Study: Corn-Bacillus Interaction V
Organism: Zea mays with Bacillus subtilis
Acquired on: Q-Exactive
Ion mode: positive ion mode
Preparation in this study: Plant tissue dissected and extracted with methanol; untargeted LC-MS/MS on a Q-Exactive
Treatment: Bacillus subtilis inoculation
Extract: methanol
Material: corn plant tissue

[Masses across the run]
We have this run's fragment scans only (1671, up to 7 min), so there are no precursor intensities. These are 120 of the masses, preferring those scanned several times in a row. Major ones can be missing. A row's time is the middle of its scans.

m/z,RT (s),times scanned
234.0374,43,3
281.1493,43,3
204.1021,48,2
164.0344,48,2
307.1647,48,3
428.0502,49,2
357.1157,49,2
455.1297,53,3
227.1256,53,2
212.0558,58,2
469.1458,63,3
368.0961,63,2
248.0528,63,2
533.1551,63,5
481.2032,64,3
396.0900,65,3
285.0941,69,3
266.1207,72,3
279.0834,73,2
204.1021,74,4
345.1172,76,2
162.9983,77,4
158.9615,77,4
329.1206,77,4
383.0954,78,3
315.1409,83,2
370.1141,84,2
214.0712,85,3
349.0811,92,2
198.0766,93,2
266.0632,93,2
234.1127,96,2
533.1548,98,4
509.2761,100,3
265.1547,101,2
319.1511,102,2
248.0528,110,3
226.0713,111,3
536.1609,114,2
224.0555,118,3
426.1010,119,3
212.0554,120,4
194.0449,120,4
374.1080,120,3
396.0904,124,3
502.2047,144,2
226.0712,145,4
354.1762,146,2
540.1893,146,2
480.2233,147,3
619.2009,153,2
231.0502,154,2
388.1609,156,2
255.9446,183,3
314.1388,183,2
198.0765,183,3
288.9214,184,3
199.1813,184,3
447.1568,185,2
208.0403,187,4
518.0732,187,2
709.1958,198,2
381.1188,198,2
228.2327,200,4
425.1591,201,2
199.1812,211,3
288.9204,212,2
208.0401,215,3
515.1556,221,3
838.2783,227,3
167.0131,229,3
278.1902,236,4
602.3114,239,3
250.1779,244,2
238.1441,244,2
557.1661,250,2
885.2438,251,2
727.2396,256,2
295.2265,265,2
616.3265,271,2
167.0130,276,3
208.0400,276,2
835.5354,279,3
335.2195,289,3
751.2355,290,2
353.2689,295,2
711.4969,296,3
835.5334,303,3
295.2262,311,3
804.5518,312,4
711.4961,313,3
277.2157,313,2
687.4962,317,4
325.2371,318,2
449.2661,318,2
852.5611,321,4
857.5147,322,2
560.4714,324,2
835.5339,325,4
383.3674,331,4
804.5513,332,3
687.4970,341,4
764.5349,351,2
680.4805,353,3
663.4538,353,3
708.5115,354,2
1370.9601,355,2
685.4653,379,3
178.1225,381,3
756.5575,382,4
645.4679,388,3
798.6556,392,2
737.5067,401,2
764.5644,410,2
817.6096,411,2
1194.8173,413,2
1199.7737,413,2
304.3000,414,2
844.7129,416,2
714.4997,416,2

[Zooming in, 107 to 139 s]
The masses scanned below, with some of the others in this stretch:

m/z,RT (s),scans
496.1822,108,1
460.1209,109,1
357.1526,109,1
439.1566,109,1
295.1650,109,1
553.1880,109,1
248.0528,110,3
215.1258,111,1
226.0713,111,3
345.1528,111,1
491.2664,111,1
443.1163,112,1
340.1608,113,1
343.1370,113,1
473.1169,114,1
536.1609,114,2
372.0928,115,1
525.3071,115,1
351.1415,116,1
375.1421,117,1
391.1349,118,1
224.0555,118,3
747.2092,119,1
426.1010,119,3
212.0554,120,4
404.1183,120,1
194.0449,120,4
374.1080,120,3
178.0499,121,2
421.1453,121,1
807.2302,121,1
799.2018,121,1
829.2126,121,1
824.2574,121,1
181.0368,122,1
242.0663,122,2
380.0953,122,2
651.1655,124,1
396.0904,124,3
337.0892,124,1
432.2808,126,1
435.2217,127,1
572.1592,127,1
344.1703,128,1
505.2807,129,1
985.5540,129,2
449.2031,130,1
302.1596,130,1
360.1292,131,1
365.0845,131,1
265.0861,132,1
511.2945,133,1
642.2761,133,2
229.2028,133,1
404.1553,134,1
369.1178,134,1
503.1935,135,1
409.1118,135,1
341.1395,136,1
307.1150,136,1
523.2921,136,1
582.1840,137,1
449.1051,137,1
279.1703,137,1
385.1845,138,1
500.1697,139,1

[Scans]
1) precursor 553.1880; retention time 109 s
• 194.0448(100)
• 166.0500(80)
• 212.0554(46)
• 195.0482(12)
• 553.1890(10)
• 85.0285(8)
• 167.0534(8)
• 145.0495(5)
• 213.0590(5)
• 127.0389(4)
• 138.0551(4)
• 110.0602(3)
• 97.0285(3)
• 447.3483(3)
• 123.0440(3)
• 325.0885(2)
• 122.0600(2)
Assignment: Tentatively DIBOA dihexose, COc1ccc2c(c1)OC(OC1OC(CO)C(O)C(OC3OC(CO)C(O)C(O)C3O)C1O)C(=O)N2O or a related isomer (C21H29NO15, [M+NH4]+). Estimated probability 0.53. Class: Benzoxazines.
Structure candidates for C21H29NO15 [M+NH4]+, most likely first:
DIBOA dihexose, COc1ccc2c(c1)OC(OC1OC(CO)C(O)C(OC3OC(CO)C(O)C(O)C3O)C1O)C(=O)N2O 26%
COc1ccc2c(c1)OC(OC1OC(CO)C(O)C(O)C1O)C(=O)N2OC1OC(CO)C(O)C(O)C1O 13%
COc1ccc2c(c1)OC(OC1OC(COC3OC(CO)C(O)C(O)C3O)C(O)C(O)C1O)C(=O)N2O (in silico) 5%
COc1ccc2c(c1)OC(OC1OC(CO)C(OC3OC(CO)C(O)C(O)C3O)C(O)C1O)C(=O)N2O (in silico) 3%
DIMBOA + O-Hex-Hex, COc1ccc2c(c1)OC(OC1OC(CO)C(O)C(O)C1OC1OC(CO)C(O)C(O)C1O)C(=O)N2O (in silico) 3%
other 50%
Peak assignments:
85.0285 C4H5O2+
127.0389 C6H7O3+
145.0495 C6H9O4+
166.0500 C8H8NO3+
194.0448 C9H8NO4+
212.0554 C9H10NO5+
553.1890 C21H33N2O15+ precursor

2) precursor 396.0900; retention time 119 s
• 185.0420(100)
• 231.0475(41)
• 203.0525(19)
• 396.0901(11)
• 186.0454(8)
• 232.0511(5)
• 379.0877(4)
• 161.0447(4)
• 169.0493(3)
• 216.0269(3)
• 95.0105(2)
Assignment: [M+Na]+ of C15H19NO10; probably DIMBOA + O-Hex, COc1ccc2c(c1)OC(OC1OC(CO)C(O)C(O)C1O)C(=O)N2O or a near isomer. Estimated probability 0.86.
Peak assignments:
161.0447 C6H9O5+
185.0420 C6H10NaO5+
203.0525 C6H12NaO6+ (C9H7NO4 lost)
231.0475 C7H12NaO7+ (C8H7NO3 lost)
396.0901 C15H19NNaO10+ precursor

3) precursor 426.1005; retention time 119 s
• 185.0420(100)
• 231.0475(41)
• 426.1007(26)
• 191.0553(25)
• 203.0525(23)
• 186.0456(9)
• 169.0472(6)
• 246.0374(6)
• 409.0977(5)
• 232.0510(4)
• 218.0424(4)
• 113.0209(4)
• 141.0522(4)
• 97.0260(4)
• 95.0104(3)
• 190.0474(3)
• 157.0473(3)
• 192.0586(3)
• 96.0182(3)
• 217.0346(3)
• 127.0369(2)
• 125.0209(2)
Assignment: Likely formula C16H21NO11 ([M+Na]+, ion C16H21NNaO11+). Estimated probability 0.96.
Structure candidates for C16H21NO11 [M+Na]+, most likely first:
COc1ccc2c(c1OC)OC(OC1OC(CO)C(O)C(O)C1O)C(=O)N2O 46%
COc1ccc2c(c1)OC(O)(C1(O)C(O)OC(CO)C(O)C1O)C(=O)N2OC 5%
COc1cc2c(cc1OC)N(O)C(=O)C(OC1OC(CO)C(O)C(O)C1O)O2 (in silico) 4%
COc1c(CO)ccc2c1OC(OC1OC(CO)C(O)C(O)C1O)C(=O)N2O 4%
other 41%
Peak assignments:
169.0472 C6H10NaO4+
185.0420 C6H10NaO5+
191.0553 C7H11O6+
203.0525 C6H12NaO6+
218.0424 C9H9NNaO4+
231.0475 C7H12NaO7+ (C9H9NO4 lost)
246.0374 C10H9NNaO5+ (C6H12O6 lost)
426.1007 C16H21NNaO11+ precursor

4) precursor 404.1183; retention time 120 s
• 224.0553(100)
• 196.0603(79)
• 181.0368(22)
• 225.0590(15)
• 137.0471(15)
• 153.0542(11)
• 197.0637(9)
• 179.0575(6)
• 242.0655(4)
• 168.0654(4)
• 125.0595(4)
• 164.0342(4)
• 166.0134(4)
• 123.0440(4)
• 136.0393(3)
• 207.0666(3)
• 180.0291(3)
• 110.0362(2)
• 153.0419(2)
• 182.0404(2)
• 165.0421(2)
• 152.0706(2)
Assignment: Appears at about the same time as scan 3, and together they fit one molecule, C16H21NO11, as [M+Na]+ there and [M+H]+ here. Tentatively COc1ccc2c(c1OC)OC(OC1OC(CO)C(O)C(O)C1O)C(=O)N2O or a related isomer (C16H21NO11, [M+H]+). Estimated probability 0.58.
Peak assignments:
137.0471 C7H7NO2+•
153.0542 C8H9O3+
181.0368 C8H7NO4+•
196.0603 C9H10NO4+
224.0553 C10H10NO5+ (C6H12O6 lost)

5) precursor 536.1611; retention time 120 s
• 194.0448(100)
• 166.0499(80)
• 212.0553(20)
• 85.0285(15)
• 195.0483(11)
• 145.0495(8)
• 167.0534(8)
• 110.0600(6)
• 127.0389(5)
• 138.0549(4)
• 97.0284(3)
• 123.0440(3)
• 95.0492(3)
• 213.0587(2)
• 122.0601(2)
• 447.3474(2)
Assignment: Appears at about the same time as scan 1, and the two masses fit one molecule, C21H29NO15, as [M+NH4]+ there and [M+H]+ here. The ion is then C21H30NO15+.
Peak assignments:
85.0285 C4H5O2+
110.0600 C6H8NO+
127.0389 C6H7O3+
145.0495 C6H9O4+
166.0499 C8H8NO3+
194.0448 C9H8NO4+
212.0553 C9H10NO5+

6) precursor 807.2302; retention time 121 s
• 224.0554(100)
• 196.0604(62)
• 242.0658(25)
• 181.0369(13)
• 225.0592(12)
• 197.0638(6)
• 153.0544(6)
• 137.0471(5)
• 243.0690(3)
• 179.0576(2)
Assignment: Appears at about the same time as scan 4, and together they fit one molecule, C16H21NO11, as [M+H]+ there and [2M+H]+ here. So this ion is probably C32H43N2O22+.
Peak assignments:
153.0544 C8H9O3+
181.0369 C8H7NO4+•
196.0604 C9H10NO4+
224.0554 C10H10NO5+
242.0658 C10H12NO6+

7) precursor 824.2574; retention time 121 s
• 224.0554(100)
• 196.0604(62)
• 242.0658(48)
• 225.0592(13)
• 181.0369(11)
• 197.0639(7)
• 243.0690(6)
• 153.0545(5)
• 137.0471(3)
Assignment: Elutes with scan 4, and together they fit one molecule, C16H21NO11, as [M+H]+ there and [2M+NH4]+ here. Tentatively COc1ccc2c(c1OC)OC(OC1OC(CO)C(O)C(O)C1O)C(=O)N2O or a related isomer (C16H21NO11, [2M+NH4]+). This ion alone may not settle the call. Estimated probability 0.64.
Peak assignments:
153.0545 C8H9O3+
181.0369 C8H7NO4+•
196.0604 C9H10NO4+
224.0554 C10H10NO5+
242.0658 C10H12NO6+

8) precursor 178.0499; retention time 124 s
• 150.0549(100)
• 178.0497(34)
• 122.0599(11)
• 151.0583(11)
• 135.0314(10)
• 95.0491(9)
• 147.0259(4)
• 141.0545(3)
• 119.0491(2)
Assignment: The ion is C9H8NO3+. May be an in-source fragment. Estimated probability 1.00.
Peak assignments:
95.0491 C6H7O+ (C3HNO2 lost)
122.0599 C7H8NO+ (C2O2 lost)
150.0549 C8H8NO2+ (CO lost)
178.0497 C9H8NO3+ precursor

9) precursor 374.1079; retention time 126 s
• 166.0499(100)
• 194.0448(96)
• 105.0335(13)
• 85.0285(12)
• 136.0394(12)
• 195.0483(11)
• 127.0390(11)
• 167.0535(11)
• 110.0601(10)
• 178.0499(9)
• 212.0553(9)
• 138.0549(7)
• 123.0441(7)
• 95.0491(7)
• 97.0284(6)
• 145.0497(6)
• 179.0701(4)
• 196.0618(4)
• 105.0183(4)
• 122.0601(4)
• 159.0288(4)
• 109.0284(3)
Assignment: Comes out with scan 2, and together they fit one molecule, C15H19NO10, as [M+Na]+ there and [M+H]+ here. C15H19NO10, [M+H]+: DIMBOA + O-Hex or an isomer (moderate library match). COc1ccc2c(c1)OC(OC1OC(CO)C(O)C(O)C1O)C(=O)N2O.
Peak assignments:
85.0285 C4H5O2+
95.0491 C6H7O+
110.0601 C6H8NO+
122.0601 C7H8NO+
138.0549 C7H8NO2+
166.0499 C8H8NO3+
178.0499 C9H8NO3+ (C6H12O7 lost)
194.0448 C9H8NO4+ (C6H12O6 lost)
212.0553 C9H10NO5+ (C6H10O5 lost)

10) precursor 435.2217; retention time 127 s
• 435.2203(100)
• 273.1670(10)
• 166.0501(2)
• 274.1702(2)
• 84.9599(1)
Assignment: Likely formula C18H36O10 ([M+Na]+, ion C18H36NaO10+). Estimated probability 0.98.
Peak assignments:
273.1670 C12H26NaO5+ (C6H10O5 lost)
435.2203 C18H36NaO10+ precursor

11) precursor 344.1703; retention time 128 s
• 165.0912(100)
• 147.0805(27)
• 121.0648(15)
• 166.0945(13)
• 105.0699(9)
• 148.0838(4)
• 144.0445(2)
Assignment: Likely formula C16H22O7 ([M+NH4]+, ion C16H26NO7+). Estimated probability 0.99.
Peak assignments:
105.0699 C8H9+
121.0648 C8H9O+
147.0805 C10H11O+ (C6H15NO6 lost)
165.0912 C10H13O2+ (C6H13NO5 lost)

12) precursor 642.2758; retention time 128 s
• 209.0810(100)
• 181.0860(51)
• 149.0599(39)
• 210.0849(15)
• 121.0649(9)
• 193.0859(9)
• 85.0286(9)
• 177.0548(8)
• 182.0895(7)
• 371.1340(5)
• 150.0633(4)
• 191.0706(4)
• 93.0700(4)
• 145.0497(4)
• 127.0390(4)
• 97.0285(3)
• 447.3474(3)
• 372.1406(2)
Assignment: Likely formula C30H40O14 ([M+NH4]+, ion C30H44NO14+). Estimated probability 0.99.
Peak assignments:
85.0286 C4H5O2+
121.0649 C8H9O+
149.0599 C9H9O2+
177.0548 C10H9O3+
181.0860 C10H13O3+
193.0859 C11H13O3+
209.0810 C11H13O4+
371.1340 C17H23O9+

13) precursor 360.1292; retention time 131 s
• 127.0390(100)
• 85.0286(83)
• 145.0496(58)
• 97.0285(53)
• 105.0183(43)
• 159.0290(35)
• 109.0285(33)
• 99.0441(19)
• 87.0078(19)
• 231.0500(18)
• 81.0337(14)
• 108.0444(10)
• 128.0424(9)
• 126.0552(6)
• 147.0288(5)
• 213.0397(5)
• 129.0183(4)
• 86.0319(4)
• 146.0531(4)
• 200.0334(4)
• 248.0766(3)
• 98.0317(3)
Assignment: [M+NH4]+ of C15H18O9; probably O=C(O)CC(=O)OCC1OC(Oc2ccccc2)C(O)C(O)C1O or a near isomer. Estimated probability 0.72.
Peak assignments:
81.0337 C5H5O+
85.0286 C4H5O2+
87.0078 C3H3O3+
97.0285 C5H5O2+
99.0441 C5H7O2+
105.0183 C3H5O4+
109.0285 C6H5O2+
127.0390 C6H7O3+
129.0183 C5H5O4+
145.0496 C6H9O4+
147.0288 C5H7O5+
159.0290 C6H7O5+
213.0397 C9H9O6+ (C6H13NO3 lost)
231.0500 C9H11O7+ (C6H11NO2 lost)

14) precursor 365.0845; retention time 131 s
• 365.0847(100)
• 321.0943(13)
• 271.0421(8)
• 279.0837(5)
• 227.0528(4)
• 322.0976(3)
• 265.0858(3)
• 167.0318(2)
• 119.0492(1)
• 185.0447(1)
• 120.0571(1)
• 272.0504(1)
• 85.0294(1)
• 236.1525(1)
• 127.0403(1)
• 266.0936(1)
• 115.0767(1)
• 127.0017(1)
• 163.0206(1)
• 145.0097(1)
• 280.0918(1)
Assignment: Appears at about the same time as scan 13, and together they fit one molecule, C15H18O9, as [M+NH4]+ there and [M+Na]+ here. Tentatively O=C(O)CC(=O)OCC1OC(Oc2ccccc2)C(O)C(O)C1O or a related isomer (C15H18O9, [M+Na]+). Estimated probability 0.68.
Peak assignments:
85.0294 C4H5O2+
119.0492 C8H7O+
127.0017 C5H3O4+
163.0206 C3H8NaO6+
167.0318 C6H8NaO4+ (C9H10O5 lost)
185.0447 C8H9O5+ (C7H9NaO4 lost)
227.0528 C8H12NaO6+ (C7H6O3 lost)
271.0421 C9H12NaO8+ (C6H6O lost)
279.0837 C12H16NaO6+ (C3H2O3 lost)
321.0943 C14H18NaO7+ (CO2 lost)
365.0847 C15H18NaO9+ precursor

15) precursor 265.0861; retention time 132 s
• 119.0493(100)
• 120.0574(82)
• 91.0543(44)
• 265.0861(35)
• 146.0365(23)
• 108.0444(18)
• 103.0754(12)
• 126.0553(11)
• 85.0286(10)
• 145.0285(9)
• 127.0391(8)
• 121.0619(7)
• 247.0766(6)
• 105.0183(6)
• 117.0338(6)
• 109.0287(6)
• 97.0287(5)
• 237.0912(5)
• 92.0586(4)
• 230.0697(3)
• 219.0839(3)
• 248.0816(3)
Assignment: The ion is C17H13O3+. Estimated probability 0.98.
Peak assignments:
85.0286 C4H5O2+ (C13H8O lost)
91.0543 C7H7+ (C10H6O3 lost)
97.0287 C5H5O2+ (C12H8O lost)
109.0287 C6H5O2+ (C11H8O lost)
117.0338 C8H5O+ (C9H8O2 lost)
119.0493 C8H7O+ (C9H6O2 lost)
120.0574 C8H8O+•
127.0391 C6H7O3+ (C11H6 lost)
145.0285 C9H5O2+ (C8H8O lost)
146.0365 C9H6O2+•
237.0912 C16H13O2+ (CO lost)
265.0861 C17H13O3+ precursor

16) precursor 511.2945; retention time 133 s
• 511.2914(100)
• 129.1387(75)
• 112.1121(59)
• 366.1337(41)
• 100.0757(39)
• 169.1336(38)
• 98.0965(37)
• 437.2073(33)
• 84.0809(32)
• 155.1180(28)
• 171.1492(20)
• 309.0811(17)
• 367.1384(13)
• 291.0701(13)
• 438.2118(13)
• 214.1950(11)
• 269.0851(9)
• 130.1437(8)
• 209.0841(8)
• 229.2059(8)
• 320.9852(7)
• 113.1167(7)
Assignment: By mass alone: 171.1492 C9H19N2O+, 169.1336 C9H17N2O+, 155.1180 C8H15N2O+, 129.1387 C7H17N2+, 112.1121 C7H14N+, 100.0757 C5H10NO+, 98.0965 C6H12N+, 84.0809 C5H10N+. Commonly read as 84.0809 (lysine or pipecolate immonium), though other structures fit.

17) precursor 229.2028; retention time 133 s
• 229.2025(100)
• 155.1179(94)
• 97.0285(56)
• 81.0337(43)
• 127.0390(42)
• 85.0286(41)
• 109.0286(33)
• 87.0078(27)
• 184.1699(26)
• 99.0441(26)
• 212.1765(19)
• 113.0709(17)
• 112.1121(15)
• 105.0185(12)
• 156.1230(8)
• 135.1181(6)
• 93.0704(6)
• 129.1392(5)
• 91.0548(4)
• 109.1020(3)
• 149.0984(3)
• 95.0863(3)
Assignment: The ion is C11H25N4O+. A better scan would help confirm this.

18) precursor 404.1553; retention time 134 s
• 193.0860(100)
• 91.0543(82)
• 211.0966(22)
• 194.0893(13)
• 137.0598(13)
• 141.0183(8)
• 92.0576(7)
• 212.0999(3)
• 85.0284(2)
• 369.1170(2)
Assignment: Likely formula C17H22O10 ([M+NH4]+, ion C17H26NO10+). Estimated probability 0.99. Class: Organooxygen compounds.
Structure candidates for C17H22O10 [M+NH4]+, most likely first:
O=C(Cc1ccccc1)OCC(CO)OC1OC(C(=O)O)C(O)C(O)C1O (in silico) 7%
O=C(Cc1ccccc1)OCC(O)COC1OC(C(=O)O)C(O)C(O)C1O (in silico) 4%
other 89%
Peak assignments:
91.0543 C7H7+
137.0598 C8H9O2+
141.0183 C6H5O4+
193.0860 C11H13O3+
211.0966 C11H15O4+ (C6H11NO6 lost)

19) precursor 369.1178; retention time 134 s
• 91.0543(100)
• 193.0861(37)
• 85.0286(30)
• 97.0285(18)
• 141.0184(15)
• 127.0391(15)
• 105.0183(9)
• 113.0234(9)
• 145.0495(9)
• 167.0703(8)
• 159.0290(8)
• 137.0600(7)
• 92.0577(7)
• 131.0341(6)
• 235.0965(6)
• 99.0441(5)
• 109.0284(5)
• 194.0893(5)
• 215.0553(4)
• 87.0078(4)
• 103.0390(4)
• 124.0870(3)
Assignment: Appears at about the same time as scan 18, and together they fit one molecule, C17H22O10, as [M+NH4]+ there and [M+H-H2O]+ here. So this ion is probably C17H21O9+.
Peak assignments:
85.0286 C4H5O2+
91.0543 C7H7+
97.0285 C5H5O2+
99.0441 C5H7O2+
105.0183 C3H5O4+
109.0284 C6H5O2+
113.0234 C5H5O3+
127.0391 C6H7O3+
131.0341 C5H7O4+
137.0600 C8H9O2+
141.0184 C6H5O4+
145.0495 C6H9O4+
159.0290 C6H7O5+
167.0703 C9H11O3+
193.0861 C11H13O3+ (C6H8O6 lost)
235.0965 C13H15O4+ (C4H6O5 lost)

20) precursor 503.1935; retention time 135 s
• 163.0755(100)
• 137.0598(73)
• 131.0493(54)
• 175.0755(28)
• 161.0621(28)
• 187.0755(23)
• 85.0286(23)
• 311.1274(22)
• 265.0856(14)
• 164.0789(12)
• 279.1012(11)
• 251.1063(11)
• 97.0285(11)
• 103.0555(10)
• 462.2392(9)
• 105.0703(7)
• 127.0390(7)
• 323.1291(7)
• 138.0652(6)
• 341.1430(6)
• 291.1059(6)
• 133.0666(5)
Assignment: The ion is C26H31O10+. Estimated probability 0.99.
Peak assignments:
85.0286 C4H5O2+
97.0285 C5H5O2+
105.0703 C8H9+
127.0390 C6H7O3+
131.0493 C9H7O+
137.0598 C8H9O2+
163.0755 C10H11O2+
175.0755 C11H11O2+
187.0755 C12H11O2+
251.1063 C17H15O2+
265.0856 C17H13O3+
279.1012 C18H15O3+
311.1274 C19H19O4+ (C7H12O6 lost)
323.1291 C20H19O4+ (C6H12O6 lost)

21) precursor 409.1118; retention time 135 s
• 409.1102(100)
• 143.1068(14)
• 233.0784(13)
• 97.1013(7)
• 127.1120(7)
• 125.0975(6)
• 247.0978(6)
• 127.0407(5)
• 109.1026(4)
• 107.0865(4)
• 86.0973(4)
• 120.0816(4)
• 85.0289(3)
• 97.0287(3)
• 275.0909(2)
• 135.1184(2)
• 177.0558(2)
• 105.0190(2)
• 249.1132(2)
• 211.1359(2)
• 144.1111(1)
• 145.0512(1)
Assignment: Elutes with scan 18, and the two masses fit one molecule, C17H22O10, as [M+NH4]+ there and [M+Na]+ here. Going by this scan only: Neutral losses: C6H8O6 to 233.0784. By mass alone: 143.1068 C8H15O2+, 127.1120 C8H15O+, 105.0190 C3H5O4+, 97.1013 C7H13+, 97.0287 C5H5O2+, 85.0289 C4H5O2+.

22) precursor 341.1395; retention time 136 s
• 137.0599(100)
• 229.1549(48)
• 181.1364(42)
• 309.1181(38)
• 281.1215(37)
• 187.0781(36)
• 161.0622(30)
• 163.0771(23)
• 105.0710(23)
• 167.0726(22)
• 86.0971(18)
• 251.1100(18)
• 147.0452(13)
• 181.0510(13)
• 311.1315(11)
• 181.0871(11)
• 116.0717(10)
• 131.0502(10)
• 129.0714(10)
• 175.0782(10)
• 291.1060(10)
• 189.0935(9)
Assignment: By mass alone: 86.0971 C5H12N+. Commonly read as 86.0971 (leucine or isoleucine immonium), though other structures fit.

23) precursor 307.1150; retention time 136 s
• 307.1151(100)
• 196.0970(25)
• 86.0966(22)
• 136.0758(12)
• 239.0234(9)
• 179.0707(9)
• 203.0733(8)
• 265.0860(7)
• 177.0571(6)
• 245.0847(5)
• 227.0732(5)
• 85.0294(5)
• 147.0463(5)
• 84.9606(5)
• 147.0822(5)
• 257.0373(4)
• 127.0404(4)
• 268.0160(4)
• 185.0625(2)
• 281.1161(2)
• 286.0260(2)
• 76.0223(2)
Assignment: By mass alone: 136.0758 C8H10NO+, 86.0966 C5H12N+. Commonly read as 136.0758 (tyrosine immonium), 86.0966 (leucine or isoleucine immonium), though other structures fit.

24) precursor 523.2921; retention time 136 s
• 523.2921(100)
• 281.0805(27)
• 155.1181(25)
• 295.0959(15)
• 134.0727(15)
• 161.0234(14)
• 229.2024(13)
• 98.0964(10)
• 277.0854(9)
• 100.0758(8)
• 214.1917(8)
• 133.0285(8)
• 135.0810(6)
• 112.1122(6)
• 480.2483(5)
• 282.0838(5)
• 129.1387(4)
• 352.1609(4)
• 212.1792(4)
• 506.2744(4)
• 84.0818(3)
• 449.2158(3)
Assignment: Likely formula C29H38N4O5 ([M+H]+, ion C29H39N4O5+). Estimated probability 0.96.
Structure candidates for C29H38N4O5 [M+H]+, most likely first:
Ephedradine B, COc1cc(C2Oc3ccc4cc3C2C(=O)N2CCCCNCCCNC4CC(O)=NCCC2)ccc1O 11%
COc1cc2cc3c1OC(c1ccc(O)cc1)C3C(=O)N1CCCCNCCCNC2CC(=O)NCCC1 6%
COc1ccc(C2Oc3c(O)cc4cc3C2C(=O)N2CCCCNCCCNC4CC(=O)NCCC2)cc1 (in silico) 5%
other 78%
Peak assignments:
98.0964 C6H12N+
100.0758 C5H10NO+
112.1122 C7H14N+
129.1387 C7H17N2+
133.0285 C8H5O2+
134.0727 C9H10O+•
135.0810 C9H11O+
155.1181 C8H15N2O+
161.0234 C9H5O3+
214.1917 C11H24N3O+
229.2024 C11H25N4O+
277.0854 C18H13O3+
281.0805 C17H13O4+
295.0959 C18H15O4+
480.2483 C27H34N3O5+ (C2H5N lost)
523.2921 C29H39N4O5+ precursor

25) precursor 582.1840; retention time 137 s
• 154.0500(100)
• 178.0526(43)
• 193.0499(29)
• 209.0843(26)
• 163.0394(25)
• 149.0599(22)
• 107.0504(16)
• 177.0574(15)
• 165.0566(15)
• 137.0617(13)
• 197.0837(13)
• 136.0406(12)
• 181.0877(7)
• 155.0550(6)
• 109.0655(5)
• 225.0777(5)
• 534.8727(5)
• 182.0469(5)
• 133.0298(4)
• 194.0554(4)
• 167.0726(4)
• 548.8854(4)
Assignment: Best ion formula, uncertain: C26H32NO14+. A better scan would help confirm this. Estimated probability 0.70.
Peak assignments:
109.0655 C7H9O+
149.0599 C9H9O2+
154.0500 C7H8NO3+
163.0394 C9H7O3+
165.0566 C12H7N+•
177.0574 C13H7N+•
193.0499 C10H9O4+
197.0837 C13H11NO+•
209.0843 C14H11NO+•

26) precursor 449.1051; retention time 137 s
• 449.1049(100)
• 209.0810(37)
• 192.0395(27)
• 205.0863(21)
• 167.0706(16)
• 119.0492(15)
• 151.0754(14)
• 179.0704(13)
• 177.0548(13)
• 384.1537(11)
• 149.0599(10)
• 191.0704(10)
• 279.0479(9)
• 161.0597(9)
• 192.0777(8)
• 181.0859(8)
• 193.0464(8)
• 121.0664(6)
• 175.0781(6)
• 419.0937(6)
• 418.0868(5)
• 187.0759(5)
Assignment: Formula candidates: C19H22NaO11+, score 0.50; C17H25N2O8S2+, score 0.10. Neutral losses: CH2O to 419.0937.

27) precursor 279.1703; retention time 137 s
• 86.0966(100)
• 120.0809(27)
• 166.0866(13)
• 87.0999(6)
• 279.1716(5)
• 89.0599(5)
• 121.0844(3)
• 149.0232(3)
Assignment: Tentatively H-Leu-Phe-OH, CC(C)CC(N)C(=O)NC(Cc1ccccc1)C(=O)O or a related isomer (C15H22N2O3, [M+H]+). Estimated probability 0.52. Class: Carboxylic acids and derivatives.
Peak assignments:
86.0966 C5H12N+ (C10H11NO3 lost)
120.0809 C8H10N+ (C7H13NO3 lost)
166.0866 C9H12NO2+ (C6H11NO lost)
279.1716 C15H23N2O3+ precursor

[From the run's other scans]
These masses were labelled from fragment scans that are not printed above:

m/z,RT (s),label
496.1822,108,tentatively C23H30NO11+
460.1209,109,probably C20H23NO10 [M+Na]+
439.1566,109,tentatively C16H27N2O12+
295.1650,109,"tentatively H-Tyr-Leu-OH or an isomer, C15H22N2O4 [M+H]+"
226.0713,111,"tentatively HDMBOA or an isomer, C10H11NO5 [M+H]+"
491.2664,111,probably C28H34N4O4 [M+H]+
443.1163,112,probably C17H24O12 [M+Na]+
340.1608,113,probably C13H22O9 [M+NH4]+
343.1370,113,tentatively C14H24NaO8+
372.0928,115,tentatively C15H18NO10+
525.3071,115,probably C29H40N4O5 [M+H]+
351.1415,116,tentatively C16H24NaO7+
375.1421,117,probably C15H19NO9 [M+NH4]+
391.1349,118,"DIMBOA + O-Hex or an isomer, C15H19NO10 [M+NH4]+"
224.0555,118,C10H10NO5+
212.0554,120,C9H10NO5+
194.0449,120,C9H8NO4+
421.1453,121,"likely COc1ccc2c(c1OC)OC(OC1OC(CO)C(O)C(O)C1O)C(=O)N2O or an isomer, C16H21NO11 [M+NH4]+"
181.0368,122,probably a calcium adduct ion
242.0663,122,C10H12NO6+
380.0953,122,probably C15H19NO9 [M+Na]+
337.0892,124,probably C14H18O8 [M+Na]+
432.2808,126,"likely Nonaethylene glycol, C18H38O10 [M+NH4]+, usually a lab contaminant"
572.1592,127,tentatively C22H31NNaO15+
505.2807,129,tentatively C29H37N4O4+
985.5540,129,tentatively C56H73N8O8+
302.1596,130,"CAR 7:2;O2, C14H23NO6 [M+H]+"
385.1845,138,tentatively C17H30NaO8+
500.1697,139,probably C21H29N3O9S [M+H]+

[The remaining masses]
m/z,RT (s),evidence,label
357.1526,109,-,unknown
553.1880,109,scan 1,"tentatively DIBOA dihexose or an isomer, C21H29NO15 [M+NH4]+"
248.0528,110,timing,probably [M+Na]+ of the molecule that gives 226.0713 (tentatively HDMBOA or an isomer)
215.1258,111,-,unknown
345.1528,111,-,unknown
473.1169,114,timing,probably [2M+Na]+ of the molecule that gives 226.0713 (tentatively HDMBOA or an isomer)
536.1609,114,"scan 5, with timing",probably [M+H]+ of the molecule that gives 553.1880 (tentatively DIBOA dihexose or an isomer)
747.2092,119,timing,probably [2M+H]+ of the molecule that gives 391.1349 (DIMBOA + O-Hex or an isomer)
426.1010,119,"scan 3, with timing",probably [M+Na]+ of the molecule that gives 421.1453 (C16H21NO11)
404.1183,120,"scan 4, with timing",probably [M+H]+ of the molecule that gives 421.1453 (C16H21NO11)
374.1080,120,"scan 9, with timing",probably [M+H]+ of the molecule that gives 396.0904 (likely DIMBOA + O-Hex or an isomer)
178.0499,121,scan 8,C9H8NO3+
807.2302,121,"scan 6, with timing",probably [2M+H]+ of the molecule that gives 421.1453 (C16H21NO11)
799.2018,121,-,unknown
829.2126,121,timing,probably [2M+Na]+ of the molecule that gives 421.1453 (C16H21NO11)
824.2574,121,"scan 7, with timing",probably [2M+NH4]+ of the molecule that gives 421.1453 (C16H21NO11)
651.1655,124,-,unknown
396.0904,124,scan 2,"likely DIMBOA + O-Hex or an isomer, C15H19NO10 [M+Na]+"
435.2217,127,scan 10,probably C18H36O10 [M+Na]+
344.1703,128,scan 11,probably C16H22O7 [M+NH4]+
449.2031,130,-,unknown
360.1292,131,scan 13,"likely O=C(O)CC(=O)OCC1OC(Oc2ccccc2)C(O)C(O)C1O or an isomer, C15H18O9 [M+NH4]+"
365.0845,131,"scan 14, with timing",probably [M+Na]+ of the molecule that gives 360.1292 (likely O=C(O)CC(=O)OCC1OC(Oc2ccccc2)C(O)C(O)C1O or an isomer)
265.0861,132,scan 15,C17H13O3+
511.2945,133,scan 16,unknown
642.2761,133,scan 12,probably C30H40O14 [M+NH4]+
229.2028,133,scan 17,probably C11H25N4O+
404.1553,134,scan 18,probably C17H22O10 [M+NH4]+
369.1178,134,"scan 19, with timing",probably [M+H-H2O]+ of the molecule that gives 404.1553 (C17H22O10)
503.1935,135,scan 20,C26H31O10+
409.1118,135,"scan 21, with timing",probably [M+Na]+ of the molecule that gives 404.1553 (C17H22O10)
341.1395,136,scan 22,unknown
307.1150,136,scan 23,unknown
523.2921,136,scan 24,probably C29H38N4O5 [M+H]+
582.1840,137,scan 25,tentatively C26H32NO14+
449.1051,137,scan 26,unknown
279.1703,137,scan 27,"tentatively H-Leu-Phe-OH or an isomer, C15H22N2O3 [M+H]+"

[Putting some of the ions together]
- At 109 s, 2 masses probably come from one molecule, tentatively DIBOA dihexose or an isomer (C21H29NO15): 553.1880 [M+NH4]+ and 536.1609 [M+H]+.
- At 111 s, 3 masses probably come from one molecule, tentatively HDMBOA or an isomer (C10H11NO5): 226.0713 [M+H]+, 248.0528 [M+Na]+ and 473.1169 [2M+Na]+.
- At 118 s, 2 masses probably come from one molecule, DIMBOA + O-Hex or an isomer (C15H19NO10): 391.1349 [M+NH4]+ and 747.2092 [2M+H]+.
- At 121 s, 6 masses probably come from one molecule, likely COc1ccc2c(c1OC)OC(OC1OC(CO)C(O)C(O)C1O)C(=O)N2O or an isomer (C16H21NO11): 421.1453 [M+NH4]+, 404.1183 [M+H]+, 426.1010 [M+Na]+, 807.2302 [2M+H]+, 829.2126 [2M+Na]+ and 824.2574 [2M+NH4]+.
- At 124 s, 2 masses probably come from one molecule, likely DIMBOA + O-Hex or an isomer (C15H19NO10): 396.0904 [M+Na]+ and 374.1080 [M+H]+.
- At 131 s, 2 masses probably come from one molecule, likely O=C(O)CC(=O)OCC1OC(Oc2ccccc2)C(O)C(O)C1O or an isomer (C15H18O9): 360.1292 [M+NH4]+ and 365.0845 [M+Na]+.
- At 134 s, 3 masses probably come from one molecule, C17H22O10: 404.1553 [M+NH4]+, 409.1118 [M+Na]+ and 369.1178 [M+H-H2O]+.